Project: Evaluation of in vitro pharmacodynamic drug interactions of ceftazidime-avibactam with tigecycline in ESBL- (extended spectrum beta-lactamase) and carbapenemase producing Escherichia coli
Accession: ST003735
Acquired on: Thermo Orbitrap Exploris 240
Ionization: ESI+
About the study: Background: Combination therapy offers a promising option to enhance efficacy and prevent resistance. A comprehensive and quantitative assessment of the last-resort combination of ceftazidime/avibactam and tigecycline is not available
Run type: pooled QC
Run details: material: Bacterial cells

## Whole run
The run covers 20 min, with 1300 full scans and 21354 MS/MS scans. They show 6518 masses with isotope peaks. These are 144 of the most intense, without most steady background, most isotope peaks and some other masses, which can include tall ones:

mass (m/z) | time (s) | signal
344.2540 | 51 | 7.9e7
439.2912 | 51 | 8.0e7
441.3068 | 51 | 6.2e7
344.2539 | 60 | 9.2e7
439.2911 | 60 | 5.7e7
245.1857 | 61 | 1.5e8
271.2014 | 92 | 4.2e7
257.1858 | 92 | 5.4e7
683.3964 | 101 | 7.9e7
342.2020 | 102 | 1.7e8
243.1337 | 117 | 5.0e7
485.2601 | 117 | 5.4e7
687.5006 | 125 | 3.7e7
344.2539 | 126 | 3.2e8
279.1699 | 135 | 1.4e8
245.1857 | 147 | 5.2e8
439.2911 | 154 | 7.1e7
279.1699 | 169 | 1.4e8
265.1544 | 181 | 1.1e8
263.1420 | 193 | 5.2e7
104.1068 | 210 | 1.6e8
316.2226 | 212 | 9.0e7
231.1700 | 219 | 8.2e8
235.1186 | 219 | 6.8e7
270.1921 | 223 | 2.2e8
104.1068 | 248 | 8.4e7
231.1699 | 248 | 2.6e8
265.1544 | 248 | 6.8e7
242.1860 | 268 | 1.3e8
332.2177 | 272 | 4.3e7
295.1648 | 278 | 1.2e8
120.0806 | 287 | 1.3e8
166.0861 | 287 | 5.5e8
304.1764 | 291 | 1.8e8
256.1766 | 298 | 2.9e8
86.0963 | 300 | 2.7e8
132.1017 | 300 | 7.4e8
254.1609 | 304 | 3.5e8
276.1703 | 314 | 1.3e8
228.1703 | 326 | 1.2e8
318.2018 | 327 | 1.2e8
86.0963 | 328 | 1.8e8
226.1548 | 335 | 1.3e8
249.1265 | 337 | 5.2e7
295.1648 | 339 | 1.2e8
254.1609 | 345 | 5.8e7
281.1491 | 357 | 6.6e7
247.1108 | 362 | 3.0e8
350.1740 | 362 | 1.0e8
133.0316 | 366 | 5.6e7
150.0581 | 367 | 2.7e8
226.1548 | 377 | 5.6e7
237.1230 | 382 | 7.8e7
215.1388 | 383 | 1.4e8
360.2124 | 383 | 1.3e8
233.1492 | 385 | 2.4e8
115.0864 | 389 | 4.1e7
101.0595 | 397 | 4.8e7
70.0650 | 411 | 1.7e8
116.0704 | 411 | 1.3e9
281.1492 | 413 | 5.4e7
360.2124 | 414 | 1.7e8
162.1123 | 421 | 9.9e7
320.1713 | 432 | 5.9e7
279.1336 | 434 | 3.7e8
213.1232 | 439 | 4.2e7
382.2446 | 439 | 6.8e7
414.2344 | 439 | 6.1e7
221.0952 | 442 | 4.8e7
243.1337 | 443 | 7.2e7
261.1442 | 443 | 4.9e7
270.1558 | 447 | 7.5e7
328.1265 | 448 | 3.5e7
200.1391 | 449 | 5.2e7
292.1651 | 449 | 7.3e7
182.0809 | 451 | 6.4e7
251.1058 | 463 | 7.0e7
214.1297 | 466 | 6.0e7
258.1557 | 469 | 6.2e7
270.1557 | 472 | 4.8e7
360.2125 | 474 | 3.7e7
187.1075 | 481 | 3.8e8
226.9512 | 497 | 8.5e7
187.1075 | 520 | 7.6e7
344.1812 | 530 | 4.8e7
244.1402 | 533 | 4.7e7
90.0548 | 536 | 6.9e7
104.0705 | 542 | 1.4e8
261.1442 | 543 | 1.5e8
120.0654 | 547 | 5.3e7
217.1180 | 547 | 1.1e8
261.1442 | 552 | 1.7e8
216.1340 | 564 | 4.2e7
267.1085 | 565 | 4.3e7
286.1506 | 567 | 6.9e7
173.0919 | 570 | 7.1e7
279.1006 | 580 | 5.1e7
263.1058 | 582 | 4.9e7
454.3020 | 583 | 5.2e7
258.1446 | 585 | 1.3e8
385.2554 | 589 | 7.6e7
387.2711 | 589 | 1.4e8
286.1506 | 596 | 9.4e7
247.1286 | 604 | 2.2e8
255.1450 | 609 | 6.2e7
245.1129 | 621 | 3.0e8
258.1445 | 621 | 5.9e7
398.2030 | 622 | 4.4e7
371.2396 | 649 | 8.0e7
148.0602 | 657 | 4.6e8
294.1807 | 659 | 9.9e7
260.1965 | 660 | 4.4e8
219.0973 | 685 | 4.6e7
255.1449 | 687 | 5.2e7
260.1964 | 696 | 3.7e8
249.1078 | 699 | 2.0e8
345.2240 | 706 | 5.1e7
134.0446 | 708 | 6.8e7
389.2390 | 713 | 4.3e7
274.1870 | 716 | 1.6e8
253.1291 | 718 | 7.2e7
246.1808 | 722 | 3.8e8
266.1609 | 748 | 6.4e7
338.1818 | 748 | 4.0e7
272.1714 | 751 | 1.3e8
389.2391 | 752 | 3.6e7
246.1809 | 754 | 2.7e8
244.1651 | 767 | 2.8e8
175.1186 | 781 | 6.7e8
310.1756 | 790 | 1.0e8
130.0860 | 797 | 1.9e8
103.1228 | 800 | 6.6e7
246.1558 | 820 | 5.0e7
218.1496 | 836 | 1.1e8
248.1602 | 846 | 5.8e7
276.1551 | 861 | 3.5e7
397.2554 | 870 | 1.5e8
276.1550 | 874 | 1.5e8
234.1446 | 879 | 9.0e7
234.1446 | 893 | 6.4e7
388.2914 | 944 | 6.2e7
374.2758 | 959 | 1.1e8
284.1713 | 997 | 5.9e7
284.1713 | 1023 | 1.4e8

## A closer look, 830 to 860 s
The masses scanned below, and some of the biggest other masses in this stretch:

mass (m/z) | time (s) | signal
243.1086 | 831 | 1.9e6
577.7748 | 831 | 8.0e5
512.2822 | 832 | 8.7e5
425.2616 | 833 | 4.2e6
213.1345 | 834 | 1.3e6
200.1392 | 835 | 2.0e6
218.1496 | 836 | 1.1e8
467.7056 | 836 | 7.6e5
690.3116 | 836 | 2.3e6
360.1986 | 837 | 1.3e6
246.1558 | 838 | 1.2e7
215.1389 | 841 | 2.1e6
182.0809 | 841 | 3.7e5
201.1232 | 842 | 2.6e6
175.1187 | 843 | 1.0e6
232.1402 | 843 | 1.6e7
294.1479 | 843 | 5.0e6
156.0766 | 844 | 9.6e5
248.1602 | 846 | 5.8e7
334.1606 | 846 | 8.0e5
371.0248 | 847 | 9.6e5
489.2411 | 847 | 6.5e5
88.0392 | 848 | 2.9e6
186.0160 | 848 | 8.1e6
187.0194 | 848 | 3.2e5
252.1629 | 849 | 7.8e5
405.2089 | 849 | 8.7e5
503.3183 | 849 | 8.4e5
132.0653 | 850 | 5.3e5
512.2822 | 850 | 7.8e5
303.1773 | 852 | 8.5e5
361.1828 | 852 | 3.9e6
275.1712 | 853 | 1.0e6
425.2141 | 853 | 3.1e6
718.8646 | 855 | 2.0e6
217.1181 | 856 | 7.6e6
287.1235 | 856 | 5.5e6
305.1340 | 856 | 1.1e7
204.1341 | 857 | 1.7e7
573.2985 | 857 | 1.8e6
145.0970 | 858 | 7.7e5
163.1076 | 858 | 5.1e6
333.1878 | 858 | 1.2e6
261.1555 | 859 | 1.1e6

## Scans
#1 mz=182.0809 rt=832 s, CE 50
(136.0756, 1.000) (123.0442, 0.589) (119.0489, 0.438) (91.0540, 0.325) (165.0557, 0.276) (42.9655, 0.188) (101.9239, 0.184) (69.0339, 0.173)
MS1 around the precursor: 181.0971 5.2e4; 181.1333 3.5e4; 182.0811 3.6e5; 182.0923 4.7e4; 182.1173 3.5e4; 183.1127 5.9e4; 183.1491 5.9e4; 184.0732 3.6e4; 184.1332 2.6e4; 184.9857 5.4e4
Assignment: C9H11NO3, seen as [M+H]+. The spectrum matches Tyrosine, NC(Cc1ccc(O)cc1)C(=O)O (MSI level 2). Compound class: Carboxylic acids and derivatives.
Fragment ions: 91.0540: C7H7+ (C2H5NO3 lost); 119.0489: C8H7O+ (CH5NO2 lost); 123.0442: C7H7O2+ (C2H5NO lost); 136.0756: C8H10NO+ (CH2O2 lost)

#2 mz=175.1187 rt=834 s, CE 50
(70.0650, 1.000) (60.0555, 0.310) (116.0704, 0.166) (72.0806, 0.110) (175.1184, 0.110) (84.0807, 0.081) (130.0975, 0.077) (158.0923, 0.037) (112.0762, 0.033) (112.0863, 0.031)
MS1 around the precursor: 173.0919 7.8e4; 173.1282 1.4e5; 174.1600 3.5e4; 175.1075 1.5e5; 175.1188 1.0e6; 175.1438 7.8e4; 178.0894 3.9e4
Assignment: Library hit: Arginine; C6H14N4O2; [M+H]+; N=C(N)NCCCC(N)C(=O)O.
Fragment ions: 70.0650: C4H8N+ (C2H7N3O2 lost); 72.0806: C4H10N+ (C2H5N3O2 lost); 112.0863: C5H10N3+ (CH5NO2 lost); 116.0704: C5H10NO2+ from *CCCC(N)C(=O)O; 130.0975: C5H12N3O+ (CH3NO lost); 158.0923: C6H12N3O2+ (NH3 lost); 175.1184: C6H15N4O2+ precursor

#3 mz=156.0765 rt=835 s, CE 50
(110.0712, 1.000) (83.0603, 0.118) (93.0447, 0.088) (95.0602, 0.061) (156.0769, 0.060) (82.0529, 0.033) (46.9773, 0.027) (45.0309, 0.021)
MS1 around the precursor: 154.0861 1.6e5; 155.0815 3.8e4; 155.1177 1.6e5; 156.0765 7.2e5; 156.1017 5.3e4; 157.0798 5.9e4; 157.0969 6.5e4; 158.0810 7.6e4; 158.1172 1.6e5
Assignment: [M+H]+, C6H9N3O2, NC(Cc1cnc[nH]1)C(=O)O, histidine [level 2].
Fragment ions: 83.0603: C4H7N2+ from *Cc1cnc[nH]1; 93.0447: C5H5N2+ (CH5NO2 lost); 95.0602: C5H7N2+ (CH3NO2 lost); 110.0712: C5H8N3+ histidine immonium; 156.0769: C6H10N3O2+ precursor

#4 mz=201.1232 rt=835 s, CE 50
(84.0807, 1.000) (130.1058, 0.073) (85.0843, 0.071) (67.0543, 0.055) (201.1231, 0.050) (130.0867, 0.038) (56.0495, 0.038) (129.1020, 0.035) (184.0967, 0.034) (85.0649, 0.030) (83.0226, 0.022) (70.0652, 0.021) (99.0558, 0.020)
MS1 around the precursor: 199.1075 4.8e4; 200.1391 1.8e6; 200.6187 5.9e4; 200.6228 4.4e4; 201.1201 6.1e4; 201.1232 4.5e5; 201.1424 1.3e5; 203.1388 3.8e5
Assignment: The ion is C9H17N2O3+. Class: Carboxylic acids and derivatives. May be an in-source fragment.
Fragment ions: 67.0543: C5H7+ (C4H10N2O3 lost); 84.0807: C5H10N+ (C4H7NO3 lost); 201.1231: C9H17N2O3+ precursor

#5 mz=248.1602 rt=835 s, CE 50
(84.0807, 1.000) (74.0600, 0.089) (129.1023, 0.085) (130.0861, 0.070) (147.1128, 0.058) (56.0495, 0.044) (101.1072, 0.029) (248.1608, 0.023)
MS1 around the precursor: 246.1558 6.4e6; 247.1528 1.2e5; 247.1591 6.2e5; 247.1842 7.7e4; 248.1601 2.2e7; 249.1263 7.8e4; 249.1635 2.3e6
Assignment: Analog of Lysyl-serine (NCCCCC(N)C(=O)NC(CO)C(=O)O); mass difference +14.0157, +CH2. Ion C10H22N3O4+, neutral C10H21N3O4. Most simply one more CH2 (methylated form or homolog), position undetermined.
Fragment ions: 56.0495: C3H6N+ (C7H16N2O4 lost); 84.0807: C5H10N+ (C5H12N2O4 lost); 101.1072: C5H13N2+ (C5H9NO4 lost); 129.1023: C6H13N2O+ (C4H9NO3 lost); 130.0861: C6H12NO2+ (C4H10N2O2 lost); 147.1128: C6H15N2O2+ (C4H7NO2 lost); 248.1608: C10H22N3O4+ precursor

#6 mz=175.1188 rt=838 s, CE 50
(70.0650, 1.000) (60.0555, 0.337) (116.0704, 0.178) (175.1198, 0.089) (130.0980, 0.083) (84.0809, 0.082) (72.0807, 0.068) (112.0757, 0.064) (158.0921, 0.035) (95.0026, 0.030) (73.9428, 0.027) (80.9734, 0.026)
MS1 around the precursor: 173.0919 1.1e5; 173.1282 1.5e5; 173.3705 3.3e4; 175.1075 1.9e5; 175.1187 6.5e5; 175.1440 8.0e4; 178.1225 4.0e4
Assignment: [M+H]+ of Arginine (C6H14N4O2); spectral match. N=C(N)NCCCC(N)C(=O)O.
Fragment ions: 70.0650: C4H8N+ (C2H7N3O2 lost); 72.0807: C4H10N+ (C2H5N3O2 lost); 116.0704: C5H10NO2+ from *CCCC(N)C(=O)O; 130.0980: C5H12N3O+ (CH3NO lost); 158.0921: C6H12N3O2+ (NH3 lost); 175.1198: C6H15N4O2+ precursor

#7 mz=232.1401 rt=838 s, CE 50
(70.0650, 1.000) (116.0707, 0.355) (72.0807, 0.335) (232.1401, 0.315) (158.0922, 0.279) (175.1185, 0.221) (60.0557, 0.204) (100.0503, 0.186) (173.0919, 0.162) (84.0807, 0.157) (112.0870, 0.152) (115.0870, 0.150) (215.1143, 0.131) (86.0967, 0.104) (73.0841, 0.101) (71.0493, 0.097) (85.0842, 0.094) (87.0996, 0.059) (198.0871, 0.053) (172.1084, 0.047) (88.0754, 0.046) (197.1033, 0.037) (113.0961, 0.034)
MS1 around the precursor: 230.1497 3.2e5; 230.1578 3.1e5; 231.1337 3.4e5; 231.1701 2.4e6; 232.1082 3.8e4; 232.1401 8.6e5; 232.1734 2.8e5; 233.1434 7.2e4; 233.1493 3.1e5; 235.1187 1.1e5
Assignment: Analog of 2-(2-amino-5-carbamimidamidopentanamido)-3-methylpentanoic acid (CCC(C)C(NC(=O)C(N)CCCN=C(N)N)C(=O)O); mass difference -56.0626, -C4H8. That gives C8H17N5O3 ([M+H]+). Treat the relationship as a lead only.
Fragment ions: 70.0650: C4H8N+ (C4H10N4O3 lost); 71.0493: C4H7O+ (C4H11N5O2 lost); 72.0807: C4H10N+ (C4H8N4O3 lost); 84.0807: C5H10N+ (C3H8N4O3 lost); 86.0967: C5H12N+ (C3H6N4O3 lost); 88.0754: C4H10NO+ (C4H8N4O2 lost); 100.0503: C3H6N3O+ (C5H12N2O2 lost); 112.0870: C5H10N3+ (C3H8N2O3 lost); 115.0870: C5H11N2O+ (C3H7N3O2 lost); 116.0707: C5H10NO2+ (C3H8N4O lost); 158.0922: C6H12N3O2+ (C2H6N2O lost); 172.1084: C7H14N3O2+ (CH4N2O lost); 173.0919: C7H13N2O3+ (CH5N3 lost); 175.1185: C6H15N4O2+ (C2H3NO lost); 197.1033: C8H13N4O2+ (H2O + NH3 lost); 215.1143: C8H15N4O3+ (NH3 lost); 232.1401: C8H18N5O3+ precursor

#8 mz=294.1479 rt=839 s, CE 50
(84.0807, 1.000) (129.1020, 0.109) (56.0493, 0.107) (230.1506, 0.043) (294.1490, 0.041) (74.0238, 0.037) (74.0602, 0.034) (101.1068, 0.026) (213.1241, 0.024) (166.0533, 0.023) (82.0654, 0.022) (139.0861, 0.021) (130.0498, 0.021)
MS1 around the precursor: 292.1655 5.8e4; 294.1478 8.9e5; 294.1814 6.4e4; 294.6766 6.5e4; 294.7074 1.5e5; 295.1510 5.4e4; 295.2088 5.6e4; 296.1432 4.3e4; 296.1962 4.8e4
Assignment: Likely formula C11H23N3O4S ([M+H]+, ion C11H24N3O4S+). Class: Carboxylic acids and derivatives.
Fragment ions: 56.0493: C3H6N+; 84.0807: C5H10N+; 129.1020: C6H13N2O+ (C5H11NO3S lost); 230.1506: C10H20N3O3+ (CH4OS lost); 294.1490: C11H24N3O4S+ precursor
Possible structures for C11H23N3O4S [M+H]+ (probability): 2-(2,6-diaminohexanoylamino)-4-methylsulfinylbutanoic acid, CS(=O)CCC(NC(=O)C(N)CCCCN)C(=O)O 0.25; CS(=O)CCC(N)C(=O)NC(CCCCN)C(=O)O (in silico) 0.06; not listed 0.69

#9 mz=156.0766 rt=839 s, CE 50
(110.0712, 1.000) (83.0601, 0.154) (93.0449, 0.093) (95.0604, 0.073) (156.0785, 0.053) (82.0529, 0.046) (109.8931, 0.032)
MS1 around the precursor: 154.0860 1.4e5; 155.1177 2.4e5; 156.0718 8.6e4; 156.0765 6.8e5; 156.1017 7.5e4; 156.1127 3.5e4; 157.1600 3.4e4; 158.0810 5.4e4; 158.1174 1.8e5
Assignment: [M+H]+ of histidine (C6H9N3O2); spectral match. c1ncc(CC(N)C(=O)O)[nH]1. Class: Carboxylic acids and derivatives.
Fragment ions: 83.0601: C4H7N2+ from *Cc1cnc[nH]1; 93.0449: C5H5N2+ (CH5NO2 lost); 95.0604: C5H7N2+ (CH3NO2 lost); 110.0712: C5H8N3+ histidine immonium; 156.0785: C6H10N3O2+ precursor

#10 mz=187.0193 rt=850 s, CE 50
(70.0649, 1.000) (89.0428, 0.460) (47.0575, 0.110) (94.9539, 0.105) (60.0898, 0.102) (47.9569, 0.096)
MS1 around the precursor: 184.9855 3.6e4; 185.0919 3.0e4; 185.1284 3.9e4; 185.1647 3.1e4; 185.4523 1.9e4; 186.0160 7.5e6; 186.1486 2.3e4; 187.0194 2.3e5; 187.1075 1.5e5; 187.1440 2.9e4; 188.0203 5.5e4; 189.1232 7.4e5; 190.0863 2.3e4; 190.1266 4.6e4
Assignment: The ion is C3H9NO6P+. What was isolated is the M+1 isotope of that ion.

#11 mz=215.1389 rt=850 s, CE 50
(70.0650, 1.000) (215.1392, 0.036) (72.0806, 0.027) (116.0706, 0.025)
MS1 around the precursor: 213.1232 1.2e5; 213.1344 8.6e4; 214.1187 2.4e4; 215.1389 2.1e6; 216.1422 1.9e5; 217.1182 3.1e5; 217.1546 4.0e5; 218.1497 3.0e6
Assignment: Likely H-Pro-Val-OH, CC(C)C(NC(=O)C1CCCN1)C(=O)O or a close isomer (C10H18N2O3, [M+H]+). Class: Carboxylic acids and derivatives.
Fragment ions: 70.0650: C4H8N+ (C6H11NO3 lost); 215.1392: C10H19N2O3+ precursor

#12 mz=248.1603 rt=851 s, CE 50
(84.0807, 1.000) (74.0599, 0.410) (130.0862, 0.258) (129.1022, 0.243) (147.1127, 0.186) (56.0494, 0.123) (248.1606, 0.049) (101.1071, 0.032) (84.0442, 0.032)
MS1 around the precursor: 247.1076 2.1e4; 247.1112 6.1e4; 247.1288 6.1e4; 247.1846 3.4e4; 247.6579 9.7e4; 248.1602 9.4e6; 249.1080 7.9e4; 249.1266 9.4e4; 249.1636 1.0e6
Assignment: Likely Thr-Lys, CC(O)C(N)C(=O)NC(CCCCN)C(=O)O or a close isomer (C10H21N3O4, [M+H]+). Class: Carboxylic acids and derivatives.
Fragment ions: 56.0494: C3H6N+ (C7H16N2O4 lost); 74.0599: C3H8NO+ (C7H14N2O3 lost); 84.0807: C5H10N+ (C5H12N2O4 lost); 129.1022: C6H13N2O+ (C4H9NO3 lost); 130.0862: C6H12NO2+ (C4H10N2O2 lost); 147.1127: C6H15N2O2+ (C4H7NO2 lost); 248.1606: C10H22N3O4+ precursor

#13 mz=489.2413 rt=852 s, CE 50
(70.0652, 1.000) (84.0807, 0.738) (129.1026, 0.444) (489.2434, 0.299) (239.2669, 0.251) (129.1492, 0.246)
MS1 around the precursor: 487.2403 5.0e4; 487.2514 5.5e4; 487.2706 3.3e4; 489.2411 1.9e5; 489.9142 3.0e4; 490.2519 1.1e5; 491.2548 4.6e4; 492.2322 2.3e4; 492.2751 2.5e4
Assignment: Ion formula probably C18H33N8O8+. A better scan would help confirm this.
Fragment ions: 70.0652: C4H8N+; 84.0807: C5H10N+; 129.1026: C6H13N2O+; 489.2434: C18H33N8O8+ precursor

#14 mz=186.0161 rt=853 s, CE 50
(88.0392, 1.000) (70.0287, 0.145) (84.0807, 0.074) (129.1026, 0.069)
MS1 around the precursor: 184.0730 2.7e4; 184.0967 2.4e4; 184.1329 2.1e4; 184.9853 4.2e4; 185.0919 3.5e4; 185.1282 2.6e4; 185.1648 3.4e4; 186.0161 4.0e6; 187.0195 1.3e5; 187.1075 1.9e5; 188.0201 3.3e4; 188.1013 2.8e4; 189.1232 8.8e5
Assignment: [M+H]+ of C3H8NO6P, probably O-phosphoserine, NC(COP(=O)(O)O)C(=O)O.
Fragment ions: 70.0287: C3H4NO+; 88.0392: C3H6NO2+ (H3PO4 lost)
Possible structures for C3H8NO6P [M+H]+ (probability): O-phosphoserine, NC(COP(=O)(O)O)C(=O)O 0.84; not listed 0.16

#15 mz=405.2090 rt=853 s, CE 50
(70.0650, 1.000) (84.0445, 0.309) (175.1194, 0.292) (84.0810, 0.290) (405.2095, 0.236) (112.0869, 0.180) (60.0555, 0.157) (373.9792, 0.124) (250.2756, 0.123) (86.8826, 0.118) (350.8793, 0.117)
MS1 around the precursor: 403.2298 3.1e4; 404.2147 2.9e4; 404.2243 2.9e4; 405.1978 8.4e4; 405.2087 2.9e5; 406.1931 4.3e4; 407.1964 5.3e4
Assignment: Tentatively Arg-Thr-Glu, CC(O)C(NC(=O)C(N)CCCN=C(N)N)C(=O)NC(CCC(=O)O)C(=O)O or a related isomer (C15H28N6O7, [M+H]+).
Fragment ions: 70.0650: C4H8N+; 84.0445: C4H6NO+; 84.0810: C5H10N+; 112.0869: C5H10N3+; 175.1194: C6H15N4O2+; 405.2095: C15H29N6O7+ precursor

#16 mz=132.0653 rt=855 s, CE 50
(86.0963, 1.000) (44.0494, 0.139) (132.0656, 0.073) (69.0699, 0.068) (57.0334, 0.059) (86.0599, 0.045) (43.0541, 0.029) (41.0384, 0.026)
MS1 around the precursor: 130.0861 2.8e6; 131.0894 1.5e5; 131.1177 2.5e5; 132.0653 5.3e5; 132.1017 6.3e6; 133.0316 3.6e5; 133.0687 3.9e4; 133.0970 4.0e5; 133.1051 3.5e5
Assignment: The ion is C5H10NO3+. Much of the strong signal is not assigned to this ion. The spectrum may be mixed.

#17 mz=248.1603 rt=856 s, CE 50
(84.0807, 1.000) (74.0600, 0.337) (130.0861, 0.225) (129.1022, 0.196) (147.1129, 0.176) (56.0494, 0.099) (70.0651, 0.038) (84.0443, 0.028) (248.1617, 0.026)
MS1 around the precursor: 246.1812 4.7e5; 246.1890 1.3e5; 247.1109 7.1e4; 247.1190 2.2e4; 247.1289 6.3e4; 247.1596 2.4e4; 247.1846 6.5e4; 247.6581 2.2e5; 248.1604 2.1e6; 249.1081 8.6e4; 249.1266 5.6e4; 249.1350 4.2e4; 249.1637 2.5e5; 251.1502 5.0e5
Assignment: Likely Thr-Lys, CC(O)C(N)C(=O)NC(CCCCN)C(=O)O or a close isomer (C10H21N3O4, [M+H]+).
Fragment ions: 56.0494: C3H6N+ (C7H16N2O4 lost); 74.0600: C3H8NO+ (C7H14N2O3 lost); 84.0807: C5H10N+ (C5H12N2O4 lost); 129.1022: C6H13N2O+ (C4H9NO3 lost); 130.0861: C6H12NO2+ (C4H10N2O2 lost); 147.1129: C6H15N2O2+ (C4H7NO2 lost); 248.1617: C10H22N3O4+ precursor

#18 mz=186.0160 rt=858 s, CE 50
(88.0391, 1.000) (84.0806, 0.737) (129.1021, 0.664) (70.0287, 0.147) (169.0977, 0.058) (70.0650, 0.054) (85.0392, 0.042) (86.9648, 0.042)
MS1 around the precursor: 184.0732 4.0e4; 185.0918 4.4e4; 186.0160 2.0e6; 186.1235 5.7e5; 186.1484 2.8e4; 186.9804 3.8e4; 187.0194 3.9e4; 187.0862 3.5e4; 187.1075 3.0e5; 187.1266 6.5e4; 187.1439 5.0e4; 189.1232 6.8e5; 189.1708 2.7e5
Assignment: [M+H]+ of C3H8NO6P, probably O-phosphoserine, NC(COP(=O)(O)O)C(=O)O. Much of the strong signal is not assigned to this ion.

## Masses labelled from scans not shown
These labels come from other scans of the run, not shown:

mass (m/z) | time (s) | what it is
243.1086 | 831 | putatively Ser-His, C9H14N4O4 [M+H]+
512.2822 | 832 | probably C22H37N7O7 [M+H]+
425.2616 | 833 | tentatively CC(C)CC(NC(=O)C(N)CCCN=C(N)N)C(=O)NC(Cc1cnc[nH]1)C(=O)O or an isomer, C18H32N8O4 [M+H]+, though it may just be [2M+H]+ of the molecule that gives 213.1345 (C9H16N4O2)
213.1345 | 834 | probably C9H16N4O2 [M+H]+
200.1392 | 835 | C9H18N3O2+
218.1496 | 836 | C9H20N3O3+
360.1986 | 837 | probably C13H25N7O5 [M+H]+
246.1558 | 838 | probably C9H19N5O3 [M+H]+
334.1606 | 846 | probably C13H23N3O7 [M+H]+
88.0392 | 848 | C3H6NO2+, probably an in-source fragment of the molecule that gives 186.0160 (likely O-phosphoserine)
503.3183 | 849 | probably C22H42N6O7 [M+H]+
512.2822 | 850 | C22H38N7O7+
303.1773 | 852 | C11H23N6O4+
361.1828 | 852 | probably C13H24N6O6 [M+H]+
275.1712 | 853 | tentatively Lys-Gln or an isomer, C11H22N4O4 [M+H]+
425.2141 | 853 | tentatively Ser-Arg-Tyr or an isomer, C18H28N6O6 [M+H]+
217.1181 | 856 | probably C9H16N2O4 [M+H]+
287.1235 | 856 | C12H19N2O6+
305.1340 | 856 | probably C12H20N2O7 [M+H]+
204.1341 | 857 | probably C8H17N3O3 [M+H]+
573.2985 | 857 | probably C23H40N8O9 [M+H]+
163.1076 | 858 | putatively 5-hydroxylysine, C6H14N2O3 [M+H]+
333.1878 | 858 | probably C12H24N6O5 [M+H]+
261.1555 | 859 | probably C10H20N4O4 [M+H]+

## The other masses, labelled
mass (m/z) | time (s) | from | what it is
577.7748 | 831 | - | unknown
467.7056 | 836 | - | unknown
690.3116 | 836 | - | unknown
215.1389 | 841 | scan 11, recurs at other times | likely H-Pro-Val-OH or an isomer, C10H18N2O3 [M+H]+ (perhaps background, or a peak's tail)
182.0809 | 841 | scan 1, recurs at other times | putatively Tyrosine, C9H11NO3 [M+H]+ (perhaps background, or a peak's tail)
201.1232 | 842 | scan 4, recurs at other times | C9H17N2O3+ (perhaps background, or a peak's tail)
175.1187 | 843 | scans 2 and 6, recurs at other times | putatively Arginine, C6H14N4O2 [M+H]+ (perhaps background, or a peak's tail)
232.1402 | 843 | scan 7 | probably C8H17N5O3 [M+H]+
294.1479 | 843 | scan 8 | probably C11H23N3O4S [M+H]+
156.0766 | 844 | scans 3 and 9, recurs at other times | putatively histidine, C6H9N3O2 [M+H]+ (perhaps background, or a peak's tail)
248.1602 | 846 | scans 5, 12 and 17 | likely Thr-Lys or an isomer, C10H21N3O4 [M+H]+
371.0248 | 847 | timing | probably [2M+H]+ of the molecule that gives 186.0160 (likely O-phosphoserine)
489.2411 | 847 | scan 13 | tentatively C18H33N8O8+
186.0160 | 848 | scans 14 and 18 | likely O-phosphoserine, C3H8NO6P [M+H]+
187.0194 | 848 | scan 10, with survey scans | probably an isotope peak of 186.0160
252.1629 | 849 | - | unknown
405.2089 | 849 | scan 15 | tentatively Arg-Thr-Glu or an isomer, C15H28N6O7 [M+H]+
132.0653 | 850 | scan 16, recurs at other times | probably C5H10NO3+ (the spectrum may be mixed) (perhaps background, or a peak's tail)
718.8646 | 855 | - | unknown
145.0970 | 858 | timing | probably [M+H-H2O]+ of the molecule that gives 163.1076 (putatively 5-hydroxylysine)

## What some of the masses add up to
- At 848 s, 3 masses probably come from one molecule, likely O-phosphoserine (C3H8NO6P): 186.0160 [M+H]+, 371.0248 [2M+H]+ and 88.0392 fragment.
- At 858 s, 2 masses probably come from one molecule, putatively 5-hydroxylysine (C6H14N2O3): 163.1076 [M+H]+ and 145.0970 [M+H-H2O]+.